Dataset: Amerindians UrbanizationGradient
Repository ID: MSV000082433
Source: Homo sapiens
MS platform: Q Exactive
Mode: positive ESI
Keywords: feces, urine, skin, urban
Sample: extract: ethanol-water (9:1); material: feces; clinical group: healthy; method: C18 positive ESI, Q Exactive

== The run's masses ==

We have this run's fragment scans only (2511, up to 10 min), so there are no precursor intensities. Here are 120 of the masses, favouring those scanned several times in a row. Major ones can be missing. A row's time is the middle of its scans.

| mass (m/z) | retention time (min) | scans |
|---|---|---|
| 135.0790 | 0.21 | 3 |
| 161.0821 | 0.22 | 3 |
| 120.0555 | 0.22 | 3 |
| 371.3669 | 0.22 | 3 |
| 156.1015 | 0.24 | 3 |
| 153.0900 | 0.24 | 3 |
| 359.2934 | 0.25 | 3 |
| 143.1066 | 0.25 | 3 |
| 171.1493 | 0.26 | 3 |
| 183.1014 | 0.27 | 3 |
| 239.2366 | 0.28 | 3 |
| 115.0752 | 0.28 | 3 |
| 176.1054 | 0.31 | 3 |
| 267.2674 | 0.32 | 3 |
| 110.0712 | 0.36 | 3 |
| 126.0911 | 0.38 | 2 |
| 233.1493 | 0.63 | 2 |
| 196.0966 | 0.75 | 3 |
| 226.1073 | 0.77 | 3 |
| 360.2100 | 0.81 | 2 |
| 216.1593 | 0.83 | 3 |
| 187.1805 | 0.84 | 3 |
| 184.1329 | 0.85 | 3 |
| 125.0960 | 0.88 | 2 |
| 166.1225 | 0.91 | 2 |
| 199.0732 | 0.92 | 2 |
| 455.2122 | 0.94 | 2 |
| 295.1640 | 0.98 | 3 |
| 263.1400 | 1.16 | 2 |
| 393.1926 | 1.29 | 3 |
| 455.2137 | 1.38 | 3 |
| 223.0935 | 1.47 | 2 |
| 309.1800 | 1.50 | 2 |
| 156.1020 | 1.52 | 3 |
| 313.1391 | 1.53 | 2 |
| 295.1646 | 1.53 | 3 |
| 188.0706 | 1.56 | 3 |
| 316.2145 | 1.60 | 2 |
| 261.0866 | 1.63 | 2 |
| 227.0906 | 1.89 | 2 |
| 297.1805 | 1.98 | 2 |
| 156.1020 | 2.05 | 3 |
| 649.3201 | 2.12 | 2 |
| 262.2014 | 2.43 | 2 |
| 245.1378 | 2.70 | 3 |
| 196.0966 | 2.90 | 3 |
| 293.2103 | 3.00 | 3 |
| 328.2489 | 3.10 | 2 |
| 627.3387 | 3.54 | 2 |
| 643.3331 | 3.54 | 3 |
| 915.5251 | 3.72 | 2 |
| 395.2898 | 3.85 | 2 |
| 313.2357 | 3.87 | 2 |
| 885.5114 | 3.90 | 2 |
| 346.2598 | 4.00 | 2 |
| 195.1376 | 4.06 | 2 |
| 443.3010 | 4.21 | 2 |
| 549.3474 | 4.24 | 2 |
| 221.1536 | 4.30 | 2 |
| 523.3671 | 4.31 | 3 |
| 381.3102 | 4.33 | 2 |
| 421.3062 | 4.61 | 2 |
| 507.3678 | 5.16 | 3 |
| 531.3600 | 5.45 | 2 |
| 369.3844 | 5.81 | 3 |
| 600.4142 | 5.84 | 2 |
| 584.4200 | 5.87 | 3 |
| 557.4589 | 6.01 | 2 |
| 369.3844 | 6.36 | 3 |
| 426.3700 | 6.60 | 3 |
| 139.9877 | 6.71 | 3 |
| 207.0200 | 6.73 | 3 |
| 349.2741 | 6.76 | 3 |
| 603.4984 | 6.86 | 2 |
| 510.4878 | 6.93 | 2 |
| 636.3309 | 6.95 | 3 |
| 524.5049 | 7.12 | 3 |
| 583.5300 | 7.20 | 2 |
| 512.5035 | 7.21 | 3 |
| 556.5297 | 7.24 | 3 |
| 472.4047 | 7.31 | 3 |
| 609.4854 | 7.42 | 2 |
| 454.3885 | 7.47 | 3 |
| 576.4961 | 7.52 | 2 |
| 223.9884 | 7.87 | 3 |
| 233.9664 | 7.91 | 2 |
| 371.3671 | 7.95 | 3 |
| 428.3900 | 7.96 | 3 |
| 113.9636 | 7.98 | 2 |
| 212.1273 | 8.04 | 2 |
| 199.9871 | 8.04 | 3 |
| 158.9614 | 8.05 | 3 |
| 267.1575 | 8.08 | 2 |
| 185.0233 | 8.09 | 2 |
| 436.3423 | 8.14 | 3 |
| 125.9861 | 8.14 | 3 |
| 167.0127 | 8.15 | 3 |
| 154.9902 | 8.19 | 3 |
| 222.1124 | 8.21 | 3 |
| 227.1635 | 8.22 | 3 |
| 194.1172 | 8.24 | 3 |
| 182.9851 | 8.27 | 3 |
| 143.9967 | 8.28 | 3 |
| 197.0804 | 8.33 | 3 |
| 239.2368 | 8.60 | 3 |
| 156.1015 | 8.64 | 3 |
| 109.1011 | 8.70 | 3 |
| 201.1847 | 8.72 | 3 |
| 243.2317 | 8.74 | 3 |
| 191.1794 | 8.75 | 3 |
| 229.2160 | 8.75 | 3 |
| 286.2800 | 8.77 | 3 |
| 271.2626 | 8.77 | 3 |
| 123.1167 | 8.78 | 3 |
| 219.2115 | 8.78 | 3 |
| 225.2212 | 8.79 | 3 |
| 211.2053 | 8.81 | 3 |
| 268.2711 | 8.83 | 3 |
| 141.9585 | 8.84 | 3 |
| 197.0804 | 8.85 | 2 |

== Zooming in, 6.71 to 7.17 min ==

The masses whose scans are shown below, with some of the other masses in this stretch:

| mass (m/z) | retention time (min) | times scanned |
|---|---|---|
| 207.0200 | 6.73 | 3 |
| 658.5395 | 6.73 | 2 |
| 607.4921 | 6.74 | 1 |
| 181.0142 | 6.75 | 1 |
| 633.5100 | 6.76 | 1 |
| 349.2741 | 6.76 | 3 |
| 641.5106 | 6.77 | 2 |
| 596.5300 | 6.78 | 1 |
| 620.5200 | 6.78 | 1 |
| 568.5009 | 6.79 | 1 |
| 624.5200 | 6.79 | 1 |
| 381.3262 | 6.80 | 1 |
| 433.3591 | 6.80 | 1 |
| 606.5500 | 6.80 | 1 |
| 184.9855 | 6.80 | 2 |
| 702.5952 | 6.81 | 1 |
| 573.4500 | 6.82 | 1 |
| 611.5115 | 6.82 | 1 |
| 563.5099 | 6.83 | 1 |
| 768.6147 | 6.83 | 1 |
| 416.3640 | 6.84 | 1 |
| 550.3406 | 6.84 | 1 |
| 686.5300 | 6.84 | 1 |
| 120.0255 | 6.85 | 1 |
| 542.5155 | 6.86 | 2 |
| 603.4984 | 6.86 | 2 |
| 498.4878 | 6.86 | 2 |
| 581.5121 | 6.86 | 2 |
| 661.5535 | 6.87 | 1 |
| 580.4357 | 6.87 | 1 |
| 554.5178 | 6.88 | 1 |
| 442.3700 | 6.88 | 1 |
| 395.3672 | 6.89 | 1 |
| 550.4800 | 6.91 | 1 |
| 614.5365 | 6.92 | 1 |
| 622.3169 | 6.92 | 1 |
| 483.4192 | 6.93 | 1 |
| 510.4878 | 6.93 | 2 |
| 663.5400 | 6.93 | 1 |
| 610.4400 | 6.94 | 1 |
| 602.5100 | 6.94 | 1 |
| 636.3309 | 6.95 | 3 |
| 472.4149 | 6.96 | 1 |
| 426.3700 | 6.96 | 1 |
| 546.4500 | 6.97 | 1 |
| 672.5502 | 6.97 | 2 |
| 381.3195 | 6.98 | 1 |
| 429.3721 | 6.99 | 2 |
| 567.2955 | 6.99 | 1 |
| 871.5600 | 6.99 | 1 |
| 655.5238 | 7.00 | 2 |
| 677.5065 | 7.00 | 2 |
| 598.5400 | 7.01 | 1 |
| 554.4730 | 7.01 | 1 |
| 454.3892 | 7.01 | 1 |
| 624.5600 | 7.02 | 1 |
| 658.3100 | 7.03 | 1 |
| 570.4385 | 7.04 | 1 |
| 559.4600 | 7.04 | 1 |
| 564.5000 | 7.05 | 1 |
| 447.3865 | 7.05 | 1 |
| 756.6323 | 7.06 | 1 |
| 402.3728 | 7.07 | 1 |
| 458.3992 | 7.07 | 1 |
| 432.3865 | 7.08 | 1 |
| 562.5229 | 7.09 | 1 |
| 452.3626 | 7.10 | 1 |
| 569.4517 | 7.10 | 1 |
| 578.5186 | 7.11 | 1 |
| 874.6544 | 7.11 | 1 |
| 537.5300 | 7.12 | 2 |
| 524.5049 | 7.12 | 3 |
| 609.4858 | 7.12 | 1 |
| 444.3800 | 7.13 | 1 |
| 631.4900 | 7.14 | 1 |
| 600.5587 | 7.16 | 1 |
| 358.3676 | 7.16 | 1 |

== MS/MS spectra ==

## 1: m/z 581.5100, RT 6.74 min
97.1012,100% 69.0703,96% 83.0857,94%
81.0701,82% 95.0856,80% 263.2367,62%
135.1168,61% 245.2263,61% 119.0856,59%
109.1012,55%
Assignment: Best ion formula, uncertain: C36H69O5+. (p = 0.68).
Fragment ions:
- 69.0703: C5H9+
- 81.0701: C6H9+
- 83.0857: C6H11+
- 95.0856: C7H11+
- 97.1012: C7H13+
- 109.1012: C8H13+
- 119.0856: C9H11+
- 245.2263: C18H29+
- 263.2367: C18H31O+

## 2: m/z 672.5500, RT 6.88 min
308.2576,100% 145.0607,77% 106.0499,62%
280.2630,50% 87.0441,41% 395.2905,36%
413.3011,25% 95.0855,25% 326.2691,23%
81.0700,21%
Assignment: [M+NH4]+ of C37H70N2O7; a weak lead is CC(C)CCCCCCCCCCCC(=O)OC(CCCCCCCCCCCC(C)C)CC(=O)NCC(=O)NC(CO)C(=O)O or something close to it. (p = 0.52). Class: Carboxylic acids and derivatives.
Chance of each structure for C37H70N2O7 [M+NH4]+:
- CC(C)CCCCCCCCCCCC(=O)OC(CCCCCCCCCCCC(C)C)CC(=O)NCC(=O)NC(CO)C(=O)O (0.20)
- something else (0.80)
Fragment ions:
- 81.0700: C6H9+
- 87.0441: C4H7O2+
- 95.0855: C7H11+
- 106.0499: C3H8NO3+
- 145.0607: C5H9N2O3+
- 280.2630: C18H34NO+
- 308.2576: C19H34NO2+
- 326.2691: C19H36NO3+
- 413.3011: C22H41N2O5+

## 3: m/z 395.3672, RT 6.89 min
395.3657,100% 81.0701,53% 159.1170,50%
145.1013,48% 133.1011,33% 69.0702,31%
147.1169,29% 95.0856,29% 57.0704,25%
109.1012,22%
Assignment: By mass alone: 159.1170 C12H15+, 147.1169 C11H15+, 145.1013 C11H13+, 133.1011 C10H13+, 109.1012 C8H13+, 95.0856 C7H11+, 81.0701 C6H9+, 69.0702 C5H9+, 57.0704 C4H9+.

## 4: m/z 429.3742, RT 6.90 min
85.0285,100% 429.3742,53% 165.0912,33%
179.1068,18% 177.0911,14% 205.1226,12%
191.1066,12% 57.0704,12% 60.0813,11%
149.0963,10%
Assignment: Composition C29H49O2+; not identified further. (p = 0.91). Class: Prenol lipids. This scan alone may not settle the call.
Chance of each structure for C29H48O2 [M+H]+:
- Cc1c(C)c2c(c(C)c1O)CCC(C)(C=CCC(C)CCCC(C)CCCC(C)C)O2 (0.23)
- CC(=CCC1=C(C)C(=O)C(C)=C(C)C1=O)CCCC(C)CCCC(C)CCCC(C)C (0.05)
- something else (0.72)
Fragment ions:
- 57.0704: C4H9+
- 85.0285: C4H5O2+
- 149.0963: C10H13O+
- 165.0912: C10H13O2+
- 177.0911: C11H13O2+
- 179.1068: C11H15O2+
- 191.1066: C12H15O2+
- 205.1226: C13H17O2+
- 429.3742: precursor

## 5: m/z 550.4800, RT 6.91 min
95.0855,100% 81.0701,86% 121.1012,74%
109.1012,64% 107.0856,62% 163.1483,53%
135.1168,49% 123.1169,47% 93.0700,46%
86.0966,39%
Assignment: Likely the lipid Cer 32:0;O3 (C32H65NO4, [M+Na]+). This ion alone may not settle the call. (p = 0.89).
Fragment ions:
- 81.0701: C6H9+
- 86.0966: C5H12N+
- 93.0700: C7H9+
- 95.0855: C7H11+
- 107.0856: C8H11+
- 109.1012: C8H13+
- 123.1169: C9H15+
- 163.1483: C12H19+

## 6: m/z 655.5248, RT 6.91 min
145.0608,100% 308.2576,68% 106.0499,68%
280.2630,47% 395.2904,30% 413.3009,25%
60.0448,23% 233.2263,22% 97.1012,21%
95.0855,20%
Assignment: Comes out with scan 2, and the two masses fit one molecule, C37H70N2O7, as [M+NH4]+ there and [M+H]+ here. The ion is then C37H71N2O7+.
Fragment ions:
- 60.0448: C2H6NO+
- 95.0855: C7H11+
- 97.1012: C7H13+
- 106.0499: C3H8NO3+
- 145.0608: C5H9N2O3+
- 233.2263: C17H29+
- 280.2630: C18H34NO+
- 308.2576: C19H34NO2+
- 395.2904: C22H39N2O4+
- 413.3009: C22H41N2O5+

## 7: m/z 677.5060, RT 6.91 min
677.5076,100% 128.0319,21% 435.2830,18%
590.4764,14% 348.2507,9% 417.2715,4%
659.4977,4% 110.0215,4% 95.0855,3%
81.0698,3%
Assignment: Comes out with scan 2, and together they fit one molecule, C37H70N2O7, as [M+NH4]+ there and [M+Na]+ here. That would make the ion C37H70N2NaO7+.
Chance of each structure for C37H70N2O7 [M+Na]+:
- CC(C)CCCCCCCCCCCC(=O)OC(CCCCCCCCCCCC(C)C)CC(=O)NCC(=O)NC(CO)C(=O)O (0.44)
- NAGlySer 15:0/17:0, CCCCCCCCCCCCCCC(=O)OC(CCCCCCCC)CCCCCCCC(=O)NCC(=O)NC(CO)C(=O)O (0.16)
- CCCC(C)CCCCCCCCCC(CC(=O)NCC(=O)NC(CO)C(=O)O)OC(=O)CCCCCCCCCCCC(C)C (0.05)
- something else (0.35)
Fragment ions:
- 81.0698: C6H9+
- 95.0855: C7H11+
- 110.0215: C3H5NNaO2+
- 128.0319: C3H7NNaO3+
- 417.2715: C22H38N2NaO4+
- 435.2830: C22H40N2NaO5+
- 659.4977: C37H68N2NaO6+ (H2O lost)
- 677.5076: precursor

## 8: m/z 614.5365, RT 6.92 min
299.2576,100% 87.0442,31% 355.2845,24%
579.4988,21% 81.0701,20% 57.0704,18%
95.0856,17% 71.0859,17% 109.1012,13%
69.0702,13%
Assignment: Likely formula C18H34O3 ([2M+NH4]+, ion C36H72NO6+). (p = 0.75). Class: Fatty Acyls. This ion alone may not settle the call.
Fragment ions:
- 57.0704: C4H9+
- 69.0702: C5H9+
- 71.0859: C5H11+
- 81.0701: C6H9+
- 87.0442: C4H7O2+
- 95.0856: C7H11+
- 109.1012: C8H13+
- 299.2576: C18H35O3+
- 355.2845: C21H39O4+
- 579.4988: C36H67O5+ (H2O + NH3 lost)

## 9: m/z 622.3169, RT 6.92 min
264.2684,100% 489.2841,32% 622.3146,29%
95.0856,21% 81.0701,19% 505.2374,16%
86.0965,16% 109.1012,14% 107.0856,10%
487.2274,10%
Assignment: By mass alone: 109.1012 C8H13+, 107.0856 C8H11+, 95.0856 C7H11+, 86.0965 C5H12N+, 81.0701 C6H9+. Ranked ion formulas (unconfirmed): C39H44NO6+ 0.39; C32H49NO9P+ 0.33.

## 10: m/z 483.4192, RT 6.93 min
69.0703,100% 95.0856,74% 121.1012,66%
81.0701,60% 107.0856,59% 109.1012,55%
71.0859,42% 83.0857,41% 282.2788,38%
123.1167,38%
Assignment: Likely formula C33H54O2 ([M+H]+, ion C33H55O2+). (p = 0.84).
Fragment ions:
- 69.0703: C5H9+
- 71.0859: C5H11+
- 81.0701: C6H9+
- 83.0857: C6H11+
- 95.0856: C7H11+
- 107.0856: C8H11+
- 109.1012: C8H13+
- 123.1167: C9H15+

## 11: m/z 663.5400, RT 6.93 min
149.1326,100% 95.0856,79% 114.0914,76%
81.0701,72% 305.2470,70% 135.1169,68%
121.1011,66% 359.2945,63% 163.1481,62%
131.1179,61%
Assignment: By mass alone: 163.1481 C12H19+, 149.1326 C11H17+, 95.0856 C7H11+, 81.0701 C6H9+.

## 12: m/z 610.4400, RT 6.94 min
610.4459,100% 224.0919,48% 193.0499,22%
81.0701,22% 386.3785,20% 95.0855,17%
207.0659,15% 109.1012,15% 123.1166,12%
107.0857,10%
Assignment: By mass alone: 123.1166 C9H15+, 109.1012 C8H13+, 107.0857 C8H11+, 95.0855 C7H11+, 81.0701 C6H9+. Ranked ion formulas (unconfirmed): C31H65NO8P+ 0.46.

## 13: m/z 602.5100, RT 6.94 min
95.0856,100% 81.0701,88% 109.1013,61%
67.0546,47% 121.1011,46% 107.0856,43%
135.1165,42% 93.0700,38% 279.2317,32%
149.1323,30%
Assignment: By mass alone: 149.1323 C11H17+, 109.1013 C8H13+, 107.0856 C8H11+, 95.0856 C7H11+, 93.0700 C7H9+, 81.0701 C6H9+, 67.0546 C5H7+. Ranked ion formulas (unconfirmed): C33H68N3O6+ 0.38; C38H68NO4+ 0.24.

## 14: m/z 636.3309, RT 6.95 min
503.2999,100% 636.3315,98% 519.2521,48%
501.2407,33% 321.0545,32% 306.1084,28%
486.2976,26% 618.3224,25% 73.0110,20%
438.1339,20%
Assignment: Mass differences fit H2O to 618.3224.

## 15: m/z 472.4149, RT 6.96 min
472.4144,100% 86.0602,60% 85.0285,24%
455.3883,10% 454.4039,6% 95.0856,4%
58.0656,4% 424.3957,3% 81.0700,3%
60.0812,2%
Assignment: Level 4: C31H53NO2 | [M+H]+.
Fragment ions:
- 58.0656: C3H8N+
- 60.0812: C3H10N+
- 81.0700: C6H9+
- 85.0285: C4H5O2+
- 86.0602: C4H8NO+
- 95.0856: C7H11+
- 424.3957: C30H50N+ (CH4O2 lost)
- 454.4039: C31H52NO+ (H2O lost)
- 455.3883: C31H51O2+ (NH3 lost)
- 472.4144: precursor

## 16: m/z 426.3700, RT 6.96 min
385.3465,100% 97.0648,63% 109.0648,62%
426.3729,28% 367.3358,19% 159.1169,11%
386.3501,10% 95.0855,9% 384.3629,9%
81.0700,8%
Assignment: By mass alone: 159.1169 C12H15+, 95.0855 C7H11+, 81.0700 C6H9+. Ranked ion formulas (unconfirmed): C29H48NO+ 0.15.

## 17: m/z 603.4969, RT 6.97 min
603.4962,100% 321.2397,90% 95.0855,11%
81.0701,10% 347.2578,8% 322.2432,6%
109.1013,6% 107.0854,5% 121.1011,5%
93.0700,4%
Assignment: Likely formula C36H68O5 ([M+Na]+, ion C36H68NaO5+). (p = 0.85).
Chance of each structure for C36H68O5 [M+Na]+:
- [(Z,12R)-12-hydroxyoctadec-9-enoyl] 12-hydroxyoctadecanoate, CCCCCCC(O)CC=CCCCCCCCC(=O)OC(=O)CCCCCCCCCCC(O)CCCCCC (0.07)
- 12-[(Z,12R)-12-hydroxyoctadec-9-enoyl]oxyoctadecanoic acid, CCCCCCC(O)CC=CCCCCCCCC(=O)OC(CCCCCC)CCCCCCCCCCC(=O)O (0.06)
- something else (0.87)
Fragment ions:
- 81.0701: C6H9+
- 93.0700: C7H9+
- 95.0855: C7H11+
- 107.0854: C8H11+
- 109.1013: C8H13+
- 321.2397: C18H34NaO3+
- 347.2578: C20H36NaO3+
- 603.4962: precursor

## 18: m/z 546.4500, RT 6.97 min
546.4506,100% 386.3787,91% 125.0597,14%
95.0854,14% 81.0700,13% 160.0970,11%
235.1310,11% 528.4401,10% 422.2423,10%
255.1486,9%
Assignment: Best ion formula, uncertain: C34H60NO4+. (p = 0.84).
Fragment ions:
- 81.0700: C6H9+
- 95.0854: C7H11+
- 125.0597: C7H9O2+
- 160.0970: C7H14NO3+
- 255.1486: C13H21NO4+•
- 386.3787: C27H48N+ (C7H12O4 lost)
- 528.4401: C34H58NO3+ (H2O lost)
- 546.4506: precursor

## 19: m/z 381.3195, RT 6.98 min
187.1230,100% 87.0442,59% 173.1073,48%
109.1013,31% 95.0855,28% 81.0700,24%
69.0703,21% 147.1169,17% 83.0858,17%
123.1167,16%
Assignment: By mass alone: 147.1169 C11H15+, 123.1167 C9H15+, 109.1013 C8H13+, 95.0855 C7H11+, 87.0442 C4H7O2+, 83.0858 C6H11+, 81.0700 C6H9+, 69.0703 C5H9+.

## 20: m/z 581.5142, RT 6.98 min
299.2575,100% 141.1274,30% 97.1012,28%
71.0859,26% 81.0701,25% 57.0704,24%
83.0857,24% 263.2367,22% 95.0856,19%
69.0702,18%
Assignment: Comes out with scan 17, and the two masses fit one molecule, C36H68O5, as [M+Na]+ there and [M+H]+ here. Going by this scan only: Ranked ion formulas (unconfirmed): C36H69O5+ 0.74. Top candidate: [M+H]+ of C36H68O5. If C36H69O5+: assigned product ions: 299.2575 C18H35O3+, 263.2367 C18H31O+, 141.1274 C9H17O+, 97.1012 C7H13+, 95.0856 C7H11+, 83.0857 C6H11+, 81.0701 C6H9+, 71.0859 C5H11+, 69.0702 C5H9+, 57.0704 C4H9+.

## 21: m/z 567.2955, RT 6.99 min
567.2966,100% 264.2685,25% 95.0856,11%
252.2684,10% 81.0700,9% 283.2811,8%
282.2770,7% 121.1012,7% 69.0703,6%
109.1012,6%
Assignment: By mass alone: 109.1012 C8H13+, 95.0856 C7H11+, 81.0700 C6H9+, 69.0703 C5H9+.

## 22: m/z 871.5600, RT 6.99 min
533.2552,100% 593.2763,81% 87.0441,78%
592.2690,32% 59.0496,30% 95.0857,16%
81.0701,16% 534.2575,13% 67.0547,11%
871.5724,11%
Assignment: By mass alone: 95.0857 C7H11+, 87.0441 C4H7O2+, 81.0701 C6H9+, 67.0547 C5H7+, 59.0496 C3H7O+.

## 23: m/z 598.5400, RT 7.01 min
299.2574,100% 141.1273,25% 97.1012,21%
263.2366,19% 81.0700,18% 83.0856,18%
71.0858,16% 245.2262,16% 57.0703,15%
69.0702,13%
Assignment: Likely formula C36H68O5 ([M+NH4]+, ion C36H72NO5+). (p = 0.88).
Fragment ions:
- 57.0703: C4H9+
- 69.0702: C5H9+
- 71.0858: C5H11+
- 81.0700: C6H9+
- 83.0856: C6H11+
- 97.1012: C7H13+
- 141.1273: C9H17O+
- 245.2262: C18H29+
- 263.2366: C18H31O+
- 299.2574: C18H35O3+

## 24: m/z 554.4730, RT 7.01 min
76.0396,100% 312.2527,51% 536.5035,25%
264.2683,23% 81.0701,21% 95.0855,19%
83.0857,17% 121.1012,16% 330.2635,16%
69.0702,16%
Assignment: Likely formula C33H63NO5 ([M+H]+, ion C33H64NO5+). (p = 0.88). Class: Carboxylic acids and derivatives. This scan alone may not settle the call.
Chance of each structure for C33H63NO5 [M+H]+:
- Topostin B-553, CCCCCCCCCCCCCC(CC(=O)NCC(=O)O)OC(=O)CCCCCCCCCCCC(C)C (0.12)
- CC(C)CCCCCCCCCCCC(=O)OC(CCCCCCCCCCC(C)C)CC(=O)NCC(=O)O (0.10)
- something else (0.78)
Fragment ions:
- 69.0702: C5H9+
- 76.0396: C2H6NO2+
- 81.0701: C6H9+
- 83.0857: C6H11+
- 95.0855: C7H11+
- 264.2683: C18H34N+
- 312.2527: C18H34NO3+
- 330.2635: C18H36NO4+

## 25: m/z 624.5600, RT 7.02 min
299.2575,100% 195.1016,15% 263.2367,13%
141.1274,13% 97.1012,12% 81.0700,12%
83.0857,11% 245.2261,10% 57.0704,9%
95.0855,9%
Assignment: By mass alone: 97.1012 C7H13+, 95.0855 C7H11+, 83.0857 C6H11+, 81.0700 C6H9+, 57.0704 C4H9+. Ranked ion formulas (unconfirmed): C38H74NO5+ 0.31.

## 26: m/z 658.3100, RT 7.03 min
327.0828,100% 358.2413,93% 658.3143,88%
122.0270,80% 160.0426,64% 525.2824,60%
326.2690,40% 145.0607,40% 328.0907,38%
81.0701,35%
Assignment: By mass alone: 81.0701 C6H9+.

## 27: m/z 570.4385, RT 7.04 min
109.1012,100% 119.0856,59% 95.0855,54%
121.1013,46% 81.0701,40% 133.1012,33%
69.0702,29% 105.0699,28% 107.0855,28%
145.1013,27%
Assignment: By mass alone: 145.1013 C11H13+, 133.1012 C10H13+, 119.0856 C9H11+, 109.1012 C8H13+, 107.0855 C8H11+, 105.0699 C8H9+, 95.0855 C7H11+, 81.0701 C6H9+, 69.0702 C5H9+. Ranked ion formulas (unconfirmed): C32H60NO7+ 0.11.

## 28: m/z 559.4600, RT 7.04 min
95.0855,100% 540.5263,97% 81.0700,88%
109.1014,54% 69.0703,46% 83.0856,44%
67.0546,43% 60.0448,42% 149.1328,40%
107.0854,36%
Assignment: By mass alone: 149.1328 C11H17+, 109.1014 C8H13+, 107.0854 C8H11+, 95.0855 C7H11+, 83.0856 C6H11+, 81.0700 C6H9+, 69.0703 C5H9+, 67.0546 C5H7+, 60.0448 C2H6NO+.

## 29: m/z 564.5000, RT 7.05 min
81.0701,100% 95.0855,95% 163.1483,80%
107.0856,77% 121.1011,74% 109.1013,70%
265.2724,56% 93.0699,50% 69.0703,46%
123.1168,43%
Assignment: Ranked ion formulas (unconfirmed): C35H66NO4+ 0.54. If C35H66NO4+: peaks explained: 163.1483 C12H19+, 123.1168 C9H15+, 109.1013 C8H13+, 107.0856 C8H11+, 95.0855 C7H11+, 93.0699 C7H9+, 81.0701 C6H9+, 69.0703 C5H9+. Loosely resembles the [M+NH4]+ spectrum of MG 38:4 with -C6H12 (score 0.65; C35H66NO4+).

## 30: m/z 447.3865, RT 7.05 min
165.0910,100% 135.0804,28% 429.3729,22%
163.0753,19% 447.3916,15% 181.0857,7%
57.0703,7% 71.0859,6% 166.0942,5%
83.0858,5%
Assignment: Likely formula C29H50O3 ([M+H]+, ion C29H51O3+). (p = 0.87). Class: Prenol lipids.
Chance of each structure for C29H50O3 [M+H]+:
- Tocopherylquinone, CC1=C(C)C(=O)C(CCC(C)(O)CCCC(C)CCCC(C)CCCC(C)C)=C(C)C1=O (0.50)
- CC1=C(C)C(=O)C2(CCC(C)CCCC(C)CCCC(C)CCCC(C)C)OC2(C)C1=O (0.06)
- CC1=C(C)C2=C(CCC(C)(CCCC(C)CCCC(C)CCCC(C)C)O2)C(C)(O)C1=O (0.06)
- Cc1c(O)c(C)c2c(c1CO)OC(C)(CCCC(C)CCCC(C)CCCC(C)C)CC2 (0.05)
- CC1=C(C)C(C)(O)C(=O)C2=C1OC(C)(CCCC(C)CCCC(C)CCCC(C)C)CC2 (0.04)
- something else (0.29)
Fragment ions:
- 57.0703: C4H9+
- 71.0859: C5H11+
- 83.0858: C6H11+
- 135.0804: C9H11O+
- 163.0753: C10H11O2+
- 165.0910: C10H13O2+
- 181.0857: C10H13O3+
- 429.3729: C29H49O2+ (H2O lost)

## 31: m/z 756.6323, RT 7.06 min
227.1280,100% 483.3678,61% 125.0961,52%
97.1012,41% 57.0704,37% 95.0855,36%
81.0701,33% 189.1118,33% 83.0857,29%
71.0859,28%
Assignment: Best ion formula, uncertain: C44H86NO8+.
Fragment ions:
- 57.0704: C4H9+
- 71.0859: C5H11+
- 81.0701: C6H9+
- 83.0857: C6H11+
- 95.0855: C7H11+
- 97.1012: C7H13+
- 125.0961: C8H13O+
- 189.1118: C9H17O4+
- 227.1280: C12H19O4+
- 483.3678: C28H51O6+

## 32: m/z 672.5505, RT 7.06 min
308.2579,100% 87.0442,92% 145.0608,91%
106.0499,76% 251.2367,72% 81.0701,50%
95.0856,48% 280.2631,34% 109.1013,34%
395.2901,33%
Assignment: [M+NH4]+ of C37H70N2O7; a weak lead is CC(C)CCCCCCCCCCCC(=O)OC(CCCCCCCCCCCC(C)C)CC(=O)NCC(=O)NC(CO)C(=O)O or something close to it. (p = 0.52). Class: Carboxylic acids and derivatives.
Chance of each structure for C37H70N2O7 [M+NH4]+:
- CC(C)CCCCCCCCCCCC(=O)OC(CCCCCCCCCCCC(C)C)CC(=O)NCC(=O)NC(CO)C(=O)O (0.20)
- something else (0.80)
Fragment ions:
- 81.0701: C6H9+
- 87.0442: C4H7O2+
- 95.0856: C7H11+
- 106.0499: C3H8NO3+
- 109.1013: C8H13+
- 145.0608: C5H9N2O3+
- 251.2367: C17H31O+
- 280.2631: C18H34NO+
- 308.2579: C19H34NO2+

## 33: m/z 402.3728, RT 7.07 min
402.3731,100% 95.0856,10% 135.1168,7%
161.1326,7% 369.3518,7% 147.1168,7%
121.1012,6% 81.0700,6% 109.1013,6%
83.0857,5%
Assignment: Composition C27H48NO+; not identified further. (p = 0.99). Class: Steroids and steroid derivatives.
Fragment ions:
- 81.0700: C6H9+
- 83.0857: C6H11+
- 95.0856: C7H11+
- 109.1013: C8H13+
- 147.1168: C11H15+
- 161.1326: C12H17+
- 402.3731: precursor

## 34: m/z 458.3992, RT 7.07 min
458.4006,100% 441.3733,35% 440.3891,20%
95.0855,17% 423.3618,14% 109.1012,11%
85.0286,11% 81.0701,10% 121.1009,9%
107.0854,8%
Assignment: Composition C30H52NO2+; not identified further. (p = 1.00).
Fragment ions:
- 81.0701: C6H9+
- 85.0286: C4H5O2+
- 95.0855: C7H11+
- 107.0854: C8H11+
- 109.1012: C8H13+
- 423.3618: C30H47O+ (H2O + NH3 lost)
- 440.3891: C30H50NO+ (H2O lost)
- 441.3733: C30H49O2+ (NH3 lost)
- 458.4006: precursor

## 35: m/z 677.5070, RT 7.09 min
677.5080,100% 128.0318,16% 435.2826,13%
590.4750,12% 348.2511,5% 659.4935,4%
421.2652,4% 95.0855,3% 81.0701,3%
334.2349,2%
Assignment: This mass peaks at the same time as that of scan 2, and the two masses fit one molecule, C37H70N2O7, as [M+NH4]+ there and [M+Na]+ here. [M+Na]+ of C37H70N2O7; a weak lead is CC(C)CCCCCCCCCCCC(=O)OC(CCCCCCCCCCCC(C)C)CC(=O)NCC(=O)NC(CO)C(=O)O or something close to it. (p = 0.50).
Chance of each structure for C37H70N2O7 [M+Na]+:
- CC(C)CCCCCCCCCCCC(=O)OC(CCCCCCCCCCCC(C)C)CC(=O)NCC(=O)NC(CO)C(=O)O (0.34)
- NAGlySer 15:0/17:0, CCCCCCCCCCCCCCC(=O)OC(CCCCCCCC)CCCCCCCC(=O)NCC(=O)NC(CO)C(=O)O (0.08)
- CCCC(C)CCCCCCCCCC(CC(=O)NCC(=O)NC(CO)C(=O)O)OC(=O)CCCCCCCCCCCC(C)C (0.04)
- something else (0.54)
Fragment ions:
- 81.0701: C6H9+
- 95.0855: C7H11+
- 128.0318: C3H7NNaO3+
- 334.2349: C18H33NNaO3+
- 421.2652: C21H38N2NaO5+
- 435.2826: C22H40N2NaO5+
- 659.4935: C37H68N2NaO6+ (H2O lost)
- 677.5080: precursor

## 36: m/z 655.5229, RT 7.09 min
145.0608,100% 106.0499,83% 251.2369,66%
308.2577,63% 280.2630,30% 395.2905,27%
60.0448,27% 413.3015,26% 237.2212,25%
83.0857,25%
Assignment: This mass peaks at the same time as that of scan 2, and the two masses fit one molecule, C37H70N2O7, as [M+NH4]+ there and [M+H]+ here. So this ion is probably C37H71N2O7+.
Fragment ions:
- 60.0448: C2H6NO+
- 83.0857: C6H11+
- 106.0499: C3H8NO3+
- 145.0608: C5H9N2O3+
- 237.2212: C16H29O+
- 251.2369: C17H31O+
- 280.2630: C18H34NO+
- 308.2577: C19H34NO2+
- 395.2905: C22H39N2O4+
- 413.3015: C22H41N2O5+

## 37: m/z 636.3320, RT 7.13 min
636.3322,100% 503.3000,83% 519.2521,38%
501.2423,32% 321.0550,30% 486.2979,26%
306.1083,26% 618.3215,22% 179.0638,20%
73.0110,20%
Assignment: Mass differences fit H2O to 618.3215.

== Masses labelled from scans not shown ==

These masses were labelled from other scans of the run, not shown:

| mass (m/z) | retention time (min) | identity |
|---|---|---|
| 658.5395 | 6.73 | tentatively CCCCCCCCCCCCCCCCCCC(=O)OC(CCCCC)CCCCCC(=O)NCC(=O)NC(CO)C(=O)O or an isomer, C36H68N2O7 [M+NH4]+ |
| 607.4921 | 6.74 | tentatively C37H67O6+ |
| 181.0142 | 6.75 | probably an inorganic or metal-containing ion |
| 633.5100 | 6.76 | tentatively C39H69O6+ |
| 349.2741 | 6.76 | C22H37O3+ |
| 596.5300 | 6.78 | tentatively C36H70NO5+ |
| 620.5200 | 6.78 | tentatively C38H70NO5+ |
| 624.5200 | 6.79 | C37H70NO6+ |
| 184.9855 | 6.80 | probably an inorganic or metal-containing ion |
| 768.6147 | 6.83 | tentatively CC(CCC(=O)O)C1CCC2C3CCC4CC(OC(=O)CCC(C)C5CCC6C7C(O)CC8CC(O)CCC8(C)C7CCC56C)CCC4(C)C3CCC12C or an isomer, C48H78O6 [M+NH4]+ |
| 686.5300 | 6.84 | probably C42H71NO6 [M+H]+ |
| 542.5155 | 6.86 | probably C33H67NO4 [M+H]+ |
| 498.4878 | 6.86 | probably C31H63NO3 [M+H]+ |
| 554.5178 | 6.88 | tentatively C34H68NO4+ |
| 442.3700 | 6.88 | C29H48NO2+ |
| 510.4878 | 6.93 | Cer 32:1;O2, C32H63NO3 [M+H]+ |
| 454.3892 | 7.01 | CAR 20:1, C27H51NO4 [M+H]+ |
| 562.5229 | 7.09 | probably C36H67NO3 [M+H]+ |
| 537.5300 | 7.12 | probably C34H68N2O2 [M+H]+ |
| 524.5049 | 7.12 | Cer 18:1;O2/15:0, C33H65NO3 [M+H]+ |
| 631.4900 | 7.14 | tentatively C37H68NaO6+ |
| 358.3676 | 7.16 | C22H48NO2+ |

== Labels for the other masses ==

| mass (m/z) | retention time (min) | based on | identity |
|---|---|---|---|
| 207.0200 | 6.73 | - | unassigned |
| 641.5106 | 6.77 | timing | probably [M+H]+ of the molecule that gives 658.5395 (C36H68N2O7) |
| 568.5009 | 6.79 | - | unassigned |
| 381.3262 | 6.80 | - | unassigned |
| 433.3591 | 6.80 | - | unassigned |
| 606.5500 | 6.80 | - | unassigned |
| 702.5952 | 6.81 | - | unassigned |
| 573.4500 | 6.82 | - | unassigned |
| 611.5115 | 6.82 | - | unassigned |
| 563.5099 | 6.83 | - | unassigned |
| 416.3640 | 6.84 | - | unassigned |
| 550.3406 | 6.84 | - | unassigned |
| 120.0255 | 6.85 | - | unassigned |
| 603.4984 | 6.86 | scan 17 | probably C36H68O5 [M+Na]+ |
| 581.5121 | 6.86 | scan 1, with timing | probably [M+H]+ of the molecule that gives 603.4984 (C36H68O5) |
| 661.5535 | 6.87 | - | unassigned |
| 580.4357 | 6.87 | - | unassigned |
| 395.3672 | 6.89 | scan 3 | unassigned |
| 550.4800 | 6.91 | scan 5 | likely Cer 32:0;O3, C32H65NO4 [M+Na]+ |
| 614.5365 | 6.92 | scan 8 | probably C18H34O3 [2M+NH4]+ |
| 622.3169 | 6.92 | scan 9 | unassigned |
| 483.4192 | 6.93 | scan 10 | probably C33H54O2 [M+H]+ |
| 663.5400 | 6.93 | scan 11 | unassigned |
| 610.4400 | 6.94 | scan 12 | unassigned |
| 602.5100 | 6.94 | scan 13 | unassigned |
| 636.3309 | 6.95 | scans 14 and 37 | unassigned |
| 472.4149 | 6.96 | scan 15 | probably C31H53NO2 [M+H]+ |
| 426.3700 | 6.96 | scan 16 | unassigned |
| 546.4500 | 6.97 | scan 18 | tentatively C34H60NO4+ |
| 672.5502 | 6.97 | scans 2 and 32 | tentatively CC(C)CCCCCCCCCCCC(=O)OC(CCCCCCCCCCCC(C)C)CC(=O)NCC(=O)NC(CO)C(=O)O or an isomer, C37H70N2O7 [M+NH4]+ |
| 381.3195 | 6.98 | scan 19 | unassigned |
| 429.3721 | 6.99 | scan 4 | probably C29H49O2+ |
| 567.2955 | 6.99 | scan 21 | unassigned |
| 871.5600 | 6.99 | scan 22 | unassigned |
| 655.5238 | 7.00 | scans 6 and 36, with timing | probably [M+H]+ of the molecule that gives 672.5502 (C37H70N2O7) |
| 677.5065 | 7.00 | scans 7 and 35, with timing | probably [M+Na]+ of the molecule that gives 672.5502 (C37H70N2O7) |
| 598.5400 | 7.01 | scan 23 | probably C36H68O5 [M+NH4]+ |
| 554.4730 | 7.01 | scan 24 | probably C33H63NO5 [M+H]+ |
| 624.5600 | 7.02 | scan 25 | unassigned |
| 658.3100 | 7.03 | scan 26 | unassigned |
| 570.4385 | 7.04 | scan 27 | unassigned |
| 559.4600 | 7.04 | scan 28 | unassigned |
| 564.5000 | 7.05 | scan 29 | unassigned |
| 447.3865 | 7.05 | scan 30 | probably C29H50O3 [M+H]+ |
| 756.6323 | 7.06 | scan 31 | tentatively C44H86NO8+ |
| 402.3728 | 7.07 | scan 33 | C27H48NO+ |
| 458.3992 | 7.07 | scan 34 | C30H52NO2+ |
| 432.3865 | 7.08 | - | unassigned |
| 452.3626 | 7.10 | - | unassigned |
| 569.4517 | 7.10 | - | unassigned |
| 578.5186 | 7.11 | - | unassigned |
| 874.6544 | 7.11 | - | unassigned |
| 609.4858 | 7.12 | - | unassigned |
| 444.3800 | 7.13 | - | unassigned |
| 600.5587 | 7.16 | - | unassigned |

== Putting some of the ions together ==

- At 6.73 min, 2 masses probably come from one molecule, tentatively CCCCCCCCCCCCCCCCCCC(=O)OC(CCCCC)CCCCCC(=O)NCC(=O)NC(CO)C(=O)O or an isomer (C36H68N2O7): 658.5395 [M+NH4]+ and 641.5106 [M+H]+.
- At 6.86 min, 2 masses probably come from one molecule, C36H68O5: 603.4984 [M+Na]+ and 581.5121 [M+H]+.
- At 6.97 min, 3 masses probably come from one molecule, tentatively CC(C)CCCCCCCCCCCC(=O)OC(CCCCCCCCCCCC(C)C)CC(=O)NCC(=O)NC(CO)C(=O)O or an isomer (C37H70N2O7): 672.5502 [M+NH4]+, 655.5238 [M+H]+ and 677.5065 [M+Na]+.